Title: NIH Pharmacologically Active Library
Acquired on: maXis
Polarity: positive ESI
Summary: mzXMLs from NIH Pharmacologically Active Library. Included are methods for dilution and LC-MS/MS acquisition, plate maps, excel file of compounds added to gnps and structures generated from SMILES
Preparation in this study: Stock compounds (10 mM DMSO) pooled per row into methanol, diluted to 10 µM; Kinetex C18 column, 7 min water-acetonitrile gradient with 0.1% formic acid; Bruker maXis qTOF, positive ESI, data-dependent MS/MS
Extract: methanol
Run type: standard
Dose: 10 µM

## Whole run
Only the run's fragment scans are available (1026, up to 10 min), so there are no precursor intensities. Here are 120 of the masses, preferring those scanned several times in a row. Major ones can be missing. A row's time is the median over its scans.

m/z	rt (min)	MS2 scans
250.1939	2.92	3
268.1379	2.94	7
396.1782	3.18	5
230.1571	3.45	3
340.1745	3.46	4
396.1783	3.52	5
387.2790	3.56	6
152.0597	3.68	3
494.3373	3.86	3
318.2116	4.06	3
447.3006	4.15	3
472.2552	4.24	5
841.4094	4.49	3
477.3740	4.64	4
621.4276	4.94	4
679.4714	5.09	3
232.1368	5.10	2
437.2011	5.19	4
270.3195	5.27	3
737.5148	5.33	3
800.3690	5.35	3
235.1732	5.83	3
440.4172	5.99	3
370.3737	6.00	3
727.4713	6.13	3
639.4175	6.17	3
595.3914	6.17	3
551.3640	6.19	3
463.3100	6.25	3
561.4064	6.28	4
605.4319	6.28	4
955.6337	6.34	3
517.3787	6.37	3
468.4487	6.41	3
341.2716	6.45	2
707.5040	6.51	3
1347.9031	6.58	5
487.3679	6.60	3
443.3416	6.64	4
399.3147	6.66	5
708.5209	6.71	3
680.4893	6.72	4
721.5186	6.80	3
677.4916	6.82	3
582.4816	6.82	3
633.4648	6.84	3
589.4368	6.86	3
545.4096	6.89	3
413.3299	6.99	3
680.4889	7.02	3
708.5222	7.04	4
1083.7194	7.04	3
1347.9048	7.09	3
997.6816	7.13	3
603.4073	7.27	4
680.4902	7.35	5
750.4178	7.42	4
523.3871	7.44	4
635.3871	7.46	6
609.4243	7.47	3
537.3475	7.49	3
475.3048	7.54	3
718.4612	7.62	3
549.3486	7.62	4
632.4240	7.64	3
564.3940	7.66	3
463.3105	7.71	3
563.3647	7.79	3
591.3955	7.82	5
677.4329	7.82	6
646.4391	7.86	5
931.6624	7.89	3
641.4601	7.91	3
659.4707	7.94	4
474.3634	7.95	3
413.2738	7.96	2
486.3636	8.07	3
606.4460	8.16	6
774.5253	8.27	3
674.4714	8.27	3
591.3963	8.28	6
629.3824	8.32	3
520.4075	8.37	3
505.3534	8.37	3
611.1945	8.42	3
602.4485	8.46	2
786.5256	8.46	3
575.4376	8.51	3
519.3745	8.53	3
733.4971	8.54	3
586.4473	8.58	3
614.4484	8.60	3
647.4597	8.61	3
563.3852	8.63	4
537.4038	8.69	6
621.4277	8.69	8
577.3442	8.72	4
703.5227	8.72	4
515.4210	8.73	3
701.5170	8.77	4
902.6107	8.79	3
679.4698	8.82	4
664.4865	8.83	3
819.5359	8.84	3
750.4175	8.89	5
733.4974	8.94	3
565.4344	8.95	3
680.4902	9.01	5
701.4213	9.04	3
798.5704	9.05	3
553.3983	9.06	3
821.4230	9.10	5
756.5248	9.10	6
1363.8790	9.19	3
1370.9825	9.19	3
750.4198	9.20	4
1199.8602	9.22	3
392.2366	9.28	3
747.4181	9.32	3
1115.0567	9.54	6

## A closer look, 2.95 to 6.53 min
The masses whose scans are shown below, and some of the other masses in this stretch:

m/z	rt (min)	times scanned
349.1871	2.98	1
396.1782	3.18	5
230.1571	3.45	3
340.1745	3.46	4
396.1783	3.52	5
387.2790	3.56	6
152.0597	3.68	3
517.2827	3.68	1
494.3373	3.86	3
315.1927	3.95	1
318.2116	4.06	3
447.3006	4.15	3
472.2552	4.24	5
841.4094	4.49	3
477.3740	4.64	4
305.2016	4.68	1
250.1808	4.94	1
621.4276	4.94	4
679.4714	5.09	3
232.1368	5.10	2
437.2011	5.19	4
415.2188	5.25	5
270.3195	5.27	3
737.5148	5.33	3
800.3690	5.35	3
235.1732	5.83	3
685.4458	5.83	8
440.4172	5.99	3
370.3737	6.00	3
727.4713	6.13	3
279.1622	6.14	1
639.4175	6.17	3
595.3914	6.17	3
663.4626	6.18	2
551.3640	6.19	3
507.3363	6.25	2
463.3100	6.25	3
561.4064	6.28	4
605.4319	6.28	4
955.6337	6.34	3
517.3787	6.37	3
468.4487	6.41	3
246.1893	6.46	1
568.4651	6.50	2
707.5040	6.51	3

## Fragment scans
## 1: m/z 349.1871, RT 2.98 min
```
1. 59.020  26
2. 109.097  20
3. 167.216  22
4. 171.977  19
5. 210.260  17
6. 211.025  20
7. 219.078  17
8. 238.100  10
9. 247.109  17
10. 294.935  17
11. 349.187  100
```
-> Ion formula probably C20H26N2NaO2+. Another ion of the same compound would help confirm this.

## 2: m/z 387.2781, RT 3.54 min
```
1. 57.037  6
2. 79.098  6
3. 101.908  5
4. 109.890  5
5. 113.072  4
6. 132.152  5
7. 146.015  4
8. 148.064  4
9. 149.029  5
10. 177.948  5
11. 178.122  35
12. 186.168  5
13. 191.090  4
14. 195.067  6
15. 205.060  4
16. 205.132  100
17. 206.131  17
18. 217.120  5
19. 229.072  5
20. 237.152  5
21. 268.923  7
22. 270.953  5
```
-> Ion formula probably C20H36N4NaO2+. A better scan would help confirm this.

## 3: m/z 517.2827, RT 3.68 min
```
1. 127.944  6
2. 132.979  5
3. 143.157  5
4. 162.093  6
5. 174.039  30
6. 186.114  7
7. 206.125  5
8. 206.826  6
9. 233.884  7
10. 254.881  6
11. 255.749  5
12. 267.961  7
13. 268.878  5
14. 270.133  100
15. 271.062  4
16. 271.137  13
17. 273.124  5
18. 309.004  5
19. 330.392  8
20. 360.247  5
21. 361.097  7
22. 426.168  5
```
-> Ion formula probably C24H34N10NaO2+. Another ion of the same compound would help confirm this.

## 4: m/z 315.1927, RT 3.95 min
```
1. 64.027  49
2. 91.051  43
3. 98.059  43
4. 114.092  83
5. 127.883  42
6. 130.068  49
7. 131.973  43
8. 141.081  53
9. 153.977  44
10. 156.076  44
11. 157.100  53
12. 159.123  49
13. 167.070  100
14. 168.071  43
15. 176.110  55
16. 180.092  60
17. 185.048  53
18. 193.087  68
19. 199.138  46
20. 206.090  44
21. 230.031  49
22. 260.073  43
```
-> Ion formula probably C19H27N2S+. A better scan would help confirm this. Much of the strong signal is not assigned to this ion.

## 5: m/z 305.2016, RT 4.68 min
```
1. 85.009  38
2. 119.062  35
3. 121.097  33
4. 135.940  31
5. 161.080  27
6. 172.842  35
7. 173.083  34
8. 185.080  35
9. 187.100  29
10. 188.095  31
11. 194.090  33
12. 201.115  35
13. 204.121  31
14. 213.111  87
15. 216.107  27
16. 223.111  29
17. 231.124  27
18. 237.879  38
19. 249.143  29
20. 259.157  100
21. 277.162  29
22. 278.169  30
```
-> Losses from the precursor: C2H6O to 259.157. Tentatively Tracazolate, CCCCNc1c(C(=O)OCC)c(C)nc2c1cnn2CC (C16H24N4O2, [M+H]+).

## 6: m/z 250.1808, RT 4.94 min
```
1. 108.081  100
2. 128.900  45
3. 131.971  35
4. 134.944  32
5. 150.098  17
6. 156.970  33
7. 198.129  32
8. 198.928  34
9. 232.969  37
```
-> Ion formula probably C15H24NO2+. A better scan would help confirm this. Much of the strong signal is not assigned to this ion.

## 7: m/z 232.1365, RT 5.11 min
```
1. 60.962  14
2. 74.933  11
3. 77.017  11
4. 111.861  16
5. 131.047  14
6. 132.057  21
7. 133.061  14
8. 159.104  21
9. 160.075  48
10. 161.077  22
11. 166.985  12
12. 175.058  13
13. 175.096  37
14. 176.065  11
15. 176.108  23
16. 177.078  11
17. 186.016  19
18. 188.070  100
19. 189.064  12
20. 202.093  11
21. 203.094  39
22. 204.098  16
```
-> Assigned product ions: 188.070 C11H10NO2+, 176.108 C11H14NO+, 160.075 C10H10NO+. Tentatively 7-Diethylamino-4-methylcoumarin, CCN(CC)c1ccc2c(C)cc(=O)oc2c1 (C14H17NO2, [M+H]+). Much of the strong signal is not assigned to this ion.

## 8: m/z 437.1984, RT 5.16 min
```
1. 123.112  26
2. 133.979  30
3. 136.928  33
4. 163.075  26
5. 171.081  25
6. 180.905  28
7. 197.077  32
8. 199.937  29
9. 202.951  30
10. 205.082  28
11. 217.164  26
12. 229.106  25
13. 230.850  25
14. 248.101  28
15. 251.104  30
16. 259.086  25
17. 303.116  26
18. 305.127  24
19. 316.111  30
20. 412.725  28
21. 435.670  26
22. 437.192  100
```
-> Ion formula probably C24H30NaO6+. Another ion of the same compound would help confirm this. Much of the strong signal is not assigned to this ion.

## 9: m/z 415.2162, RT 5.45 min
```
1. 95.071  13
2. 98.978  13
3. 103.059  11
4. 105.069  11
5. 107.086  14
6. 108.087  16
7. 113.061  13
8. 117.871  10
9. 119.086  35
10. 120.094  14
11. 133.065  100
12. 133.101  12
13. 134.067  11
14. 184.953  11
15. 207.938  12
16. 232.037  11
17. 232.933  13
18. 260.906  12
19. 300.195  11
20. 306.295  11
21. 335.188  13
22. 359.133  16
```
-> Ion formula probably C24H31O6+. A better scan would help confirm this.

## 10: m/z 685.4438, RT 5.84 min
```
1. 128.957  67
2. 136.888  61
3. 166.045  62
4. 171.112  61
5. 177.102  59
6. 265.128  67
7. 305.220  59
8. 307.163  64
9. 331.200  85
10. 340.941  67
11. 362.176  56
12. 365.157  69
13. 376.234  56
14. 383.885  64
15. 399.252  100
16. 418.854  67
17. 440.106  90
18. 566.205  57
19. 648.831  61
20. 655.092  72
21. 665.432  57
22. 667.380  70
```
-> Ion formula probably C42H63NaO4P+. Another ion of the same compound would help confirm this.

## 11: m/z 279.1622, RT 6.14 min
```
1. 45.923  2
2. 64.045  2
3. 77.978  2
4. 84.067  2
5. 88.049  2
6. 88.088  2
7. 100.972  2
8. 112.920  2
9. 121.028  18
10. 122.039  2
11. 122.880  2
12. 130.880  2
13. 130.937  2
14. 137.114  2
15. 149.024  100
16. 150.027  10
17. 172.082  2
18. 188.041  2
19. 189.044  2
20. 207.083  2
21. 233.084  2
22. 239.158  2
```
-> Likely formula C16H22O4 ([M+H]+, ion C16H23O4+). Likely class: Benzene and substituted derivatives. A better scan would help confirm this.
Structure candidates for C16H22O4 [M+H]+, most likely first: Dibutyl phthalate, CCCCOC(=O)c1ccccc1C(=O)OCCCC, p=0.21; Diisobutyl phthalate, CC(C)COC(=O)c1ccccc1C(=O)OCC(C)C, p=0.03; Butyl isobutyl phthalate, CCCCOC(=O)c1ccccc1C(=O)OCC(C)C, p=0.03; other, p=0.73

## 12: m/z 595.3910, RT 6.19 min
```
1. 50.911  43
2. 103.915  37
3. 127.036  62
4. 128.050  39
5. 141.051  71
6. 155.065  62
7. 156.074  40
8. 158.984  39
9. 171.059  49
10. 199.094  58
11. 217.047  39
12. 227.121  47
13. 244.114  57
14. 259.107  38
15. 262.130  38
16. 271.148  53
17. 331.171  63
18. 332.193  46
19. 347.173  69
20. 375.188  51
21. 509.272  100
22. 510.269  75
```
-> Ion formula probably C33H55O9+. A better scan would help confirm this.

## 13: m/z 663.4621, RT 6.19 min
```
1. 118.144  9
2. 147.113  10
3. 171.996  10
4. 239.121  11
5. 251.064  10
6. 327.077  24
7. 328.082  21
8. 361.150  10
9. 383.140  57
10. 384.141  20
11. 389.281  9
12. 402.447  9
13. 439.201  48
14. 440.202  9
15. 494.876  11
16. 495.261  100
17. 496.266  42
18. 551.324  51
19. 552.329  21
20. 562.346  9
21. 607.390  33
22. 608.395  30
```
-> [M+H]+ of C42H63O4P, probably Tris(2,4-di-tert-butylphenyl)phosphate, CC(C)(C)c1ccc(OP(=O)(Oc2ccc(C(C)(C)C)cc2C(C)(C)C)Oc2ccc(C(C)(C)C)cc2C(C)(C)C)c(C(C)(C)C)c1. Likely class: Organic phosphoric acids and derivatives. A better scan would help confirm this.
Structure candidates for C42H63O4P [M+H]+, most likely first: Tris(2,4-di-tert-butylphenyl)phosphate, CC(C)(C)c1ccc(OP(=O)(Oc2ccc(C(C)(C)C)cc2C(C)(C)C)Oc2ccc(C(C)(C)C)cc2C(C)(C)C)c(C(C)(C)C)c1, p=0.72; tris(3,5-ditert-butylphenyl) phosphate, CC(C)(C)c1cc(OP(=O)(Oc2cc(C(C)(C)C)cc(C(C)(C)C)c2)Oc2cc(C(C)(C)C)cc(C(C)(C)C)c2)cc(C(C)(C)C)c1, p=0.03; other, p=0.25

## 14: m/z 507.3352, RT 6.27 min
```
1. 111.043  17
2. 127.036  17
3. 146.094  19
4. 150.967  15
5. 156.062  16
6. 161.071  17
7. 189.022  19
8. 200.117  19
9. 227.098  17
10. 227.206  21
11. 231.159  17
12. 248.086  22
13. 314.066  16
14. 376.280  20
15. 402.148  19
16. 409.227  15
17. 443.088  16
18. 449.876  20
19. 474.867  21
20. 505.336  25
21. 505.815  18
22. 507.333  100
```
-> Ion formula probably C29H47O7+. A better scan would help confirm this. Much of the strong signal is not assigned to this ion.

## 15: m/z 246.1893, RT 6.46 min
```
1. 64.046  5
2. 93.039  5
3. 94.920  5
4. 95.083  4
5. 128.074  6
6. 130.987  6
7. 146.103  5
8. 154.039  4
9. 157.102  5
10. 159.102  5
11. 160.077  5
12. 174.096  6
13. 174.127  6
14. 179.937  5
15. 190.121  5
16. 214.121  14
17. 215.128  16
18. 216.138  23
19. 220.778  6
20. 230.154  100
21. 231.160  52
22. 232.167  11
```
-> Likely formula C16H23NO ([M+H]+, ion C16H24NO+).

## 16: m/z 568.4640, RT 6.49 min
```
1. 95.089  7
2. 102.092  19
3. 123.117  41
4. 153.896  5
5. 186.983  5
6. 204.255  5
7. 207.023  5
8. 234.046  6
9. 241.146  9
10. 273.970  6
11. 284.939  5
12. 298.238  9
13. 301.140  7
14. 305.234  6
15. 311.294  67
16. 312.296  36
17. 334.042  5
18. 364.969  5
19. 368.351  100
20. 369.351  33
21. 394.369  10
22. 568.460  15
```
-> Fragment formulas: 368.351 C23H46NO2+, 311.294 C20H39O2+, 123.117 C9H15+. Likely formula C33H61NO6 ([M+H]+, ion C33H62NO6+).
Structure candidates for C33H61NO6 [M+H]+, most likely first: CCCCCCCCCCCCCCCCCC(=O)OCCN1C(C)(C)CC(OC(=O)CCC(=O)O)CC1(C)C (in silico), p=0.22; other, p=0.78

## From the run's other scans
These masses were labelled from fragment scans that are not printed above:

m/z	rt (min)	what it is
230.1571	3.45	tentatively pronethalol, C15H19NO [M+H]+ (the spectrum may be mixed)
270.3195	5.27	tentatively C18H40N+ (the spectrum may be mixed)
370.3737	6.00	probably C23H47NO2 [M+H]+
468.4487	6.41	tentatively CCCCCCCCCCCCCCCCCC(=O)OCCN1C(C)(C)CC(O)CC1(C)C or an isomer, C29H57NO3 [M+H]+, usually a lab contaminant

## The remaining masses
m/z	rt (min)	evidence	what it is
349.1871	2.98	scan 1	tentatively C20H26N2NaO2+
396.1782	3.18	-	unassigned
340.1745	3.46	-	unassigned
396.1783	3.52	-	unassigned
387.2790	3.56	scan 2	tentatively C20H36N4NaO2+
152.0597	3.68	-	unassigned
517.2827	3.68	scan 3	tentatively C24H34N10NaO2+
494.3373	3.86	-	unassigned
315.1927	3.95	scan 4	tentatively C19H27N2S+ (the spectrum may be mixed)
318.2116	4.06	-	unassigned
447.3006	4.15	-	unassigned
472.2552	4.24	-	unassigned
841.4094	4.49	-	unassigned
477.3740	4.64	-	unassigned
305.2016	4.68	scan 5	tentatively Tracazolate, C16H24N4O2 [M+H]+
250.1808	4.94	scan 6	tentatively C15H24NO2+ (the spectrum may be mixed)
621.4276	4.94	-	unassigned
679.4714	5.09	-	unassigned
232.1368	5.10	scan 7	tentatively 7-Diethylamino-4-methylcoumarin, C14H17NO2 [M+H]+ (the spectrum may be mixed), usually a lab contaminant
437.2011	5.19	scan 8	tentatively C24H30NaO6+ (the spectrum may be mixed)
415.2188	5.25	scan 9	tentatively C24H31O6+
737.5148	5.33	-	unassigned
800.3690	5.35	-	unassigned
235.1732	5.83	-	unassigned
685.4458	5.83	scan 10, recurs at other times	tentatively C42H63NaO4P+ (perhaps background, or a peak's tail)
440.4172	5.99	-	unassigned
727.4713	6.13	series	likely a PEG-type polymer or detergent, one of a series 44.026 Da apart in neutral mass
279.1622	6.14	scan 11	probably C16H22O4 [M+H]+
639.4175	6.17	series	likely a PEG-type polymer or detergent, one of a series 44.026 Da apart in neutral mass
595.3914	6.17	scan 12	tentatively C33H55O9+, in a PEG-type series, so probably a contaminant
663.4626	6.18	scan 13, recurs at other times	likely Tris(2,4-di-tert-butylphenyl)phosphate, C42H63O4P [M+H]+, usually a lab contaminant (perhaps background, or a peak's tail)
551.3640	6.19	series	likely a PEG-type polymer or detergent, one of a series 44.026 Da apart in neutral mass
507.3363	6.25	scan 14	tentatively C29H47O7+ (the spectrum may be mixed), in a PEG-type series, so probably a contaminant
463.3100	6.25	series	likely a PEG-type polymer or detergent, one of a series 44.026 Da apart in neutral mass
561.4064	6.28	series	likely a PEG-type polymer or detergent, one of a series 44.026 Da apart in neutral mass
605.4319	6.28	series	likely a PEG-type polymer or detergent, one of a series 44.026 Da apart in neutral mass
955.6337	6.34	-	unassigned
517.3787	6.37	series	likely a PEG-type polymer or detergent, one of a series 44.026 Da apart in neutral mass
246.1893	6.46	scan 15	probably C16H23NO [M+H]+
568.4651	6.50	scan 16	probably C33H61NO6 [M+H]+
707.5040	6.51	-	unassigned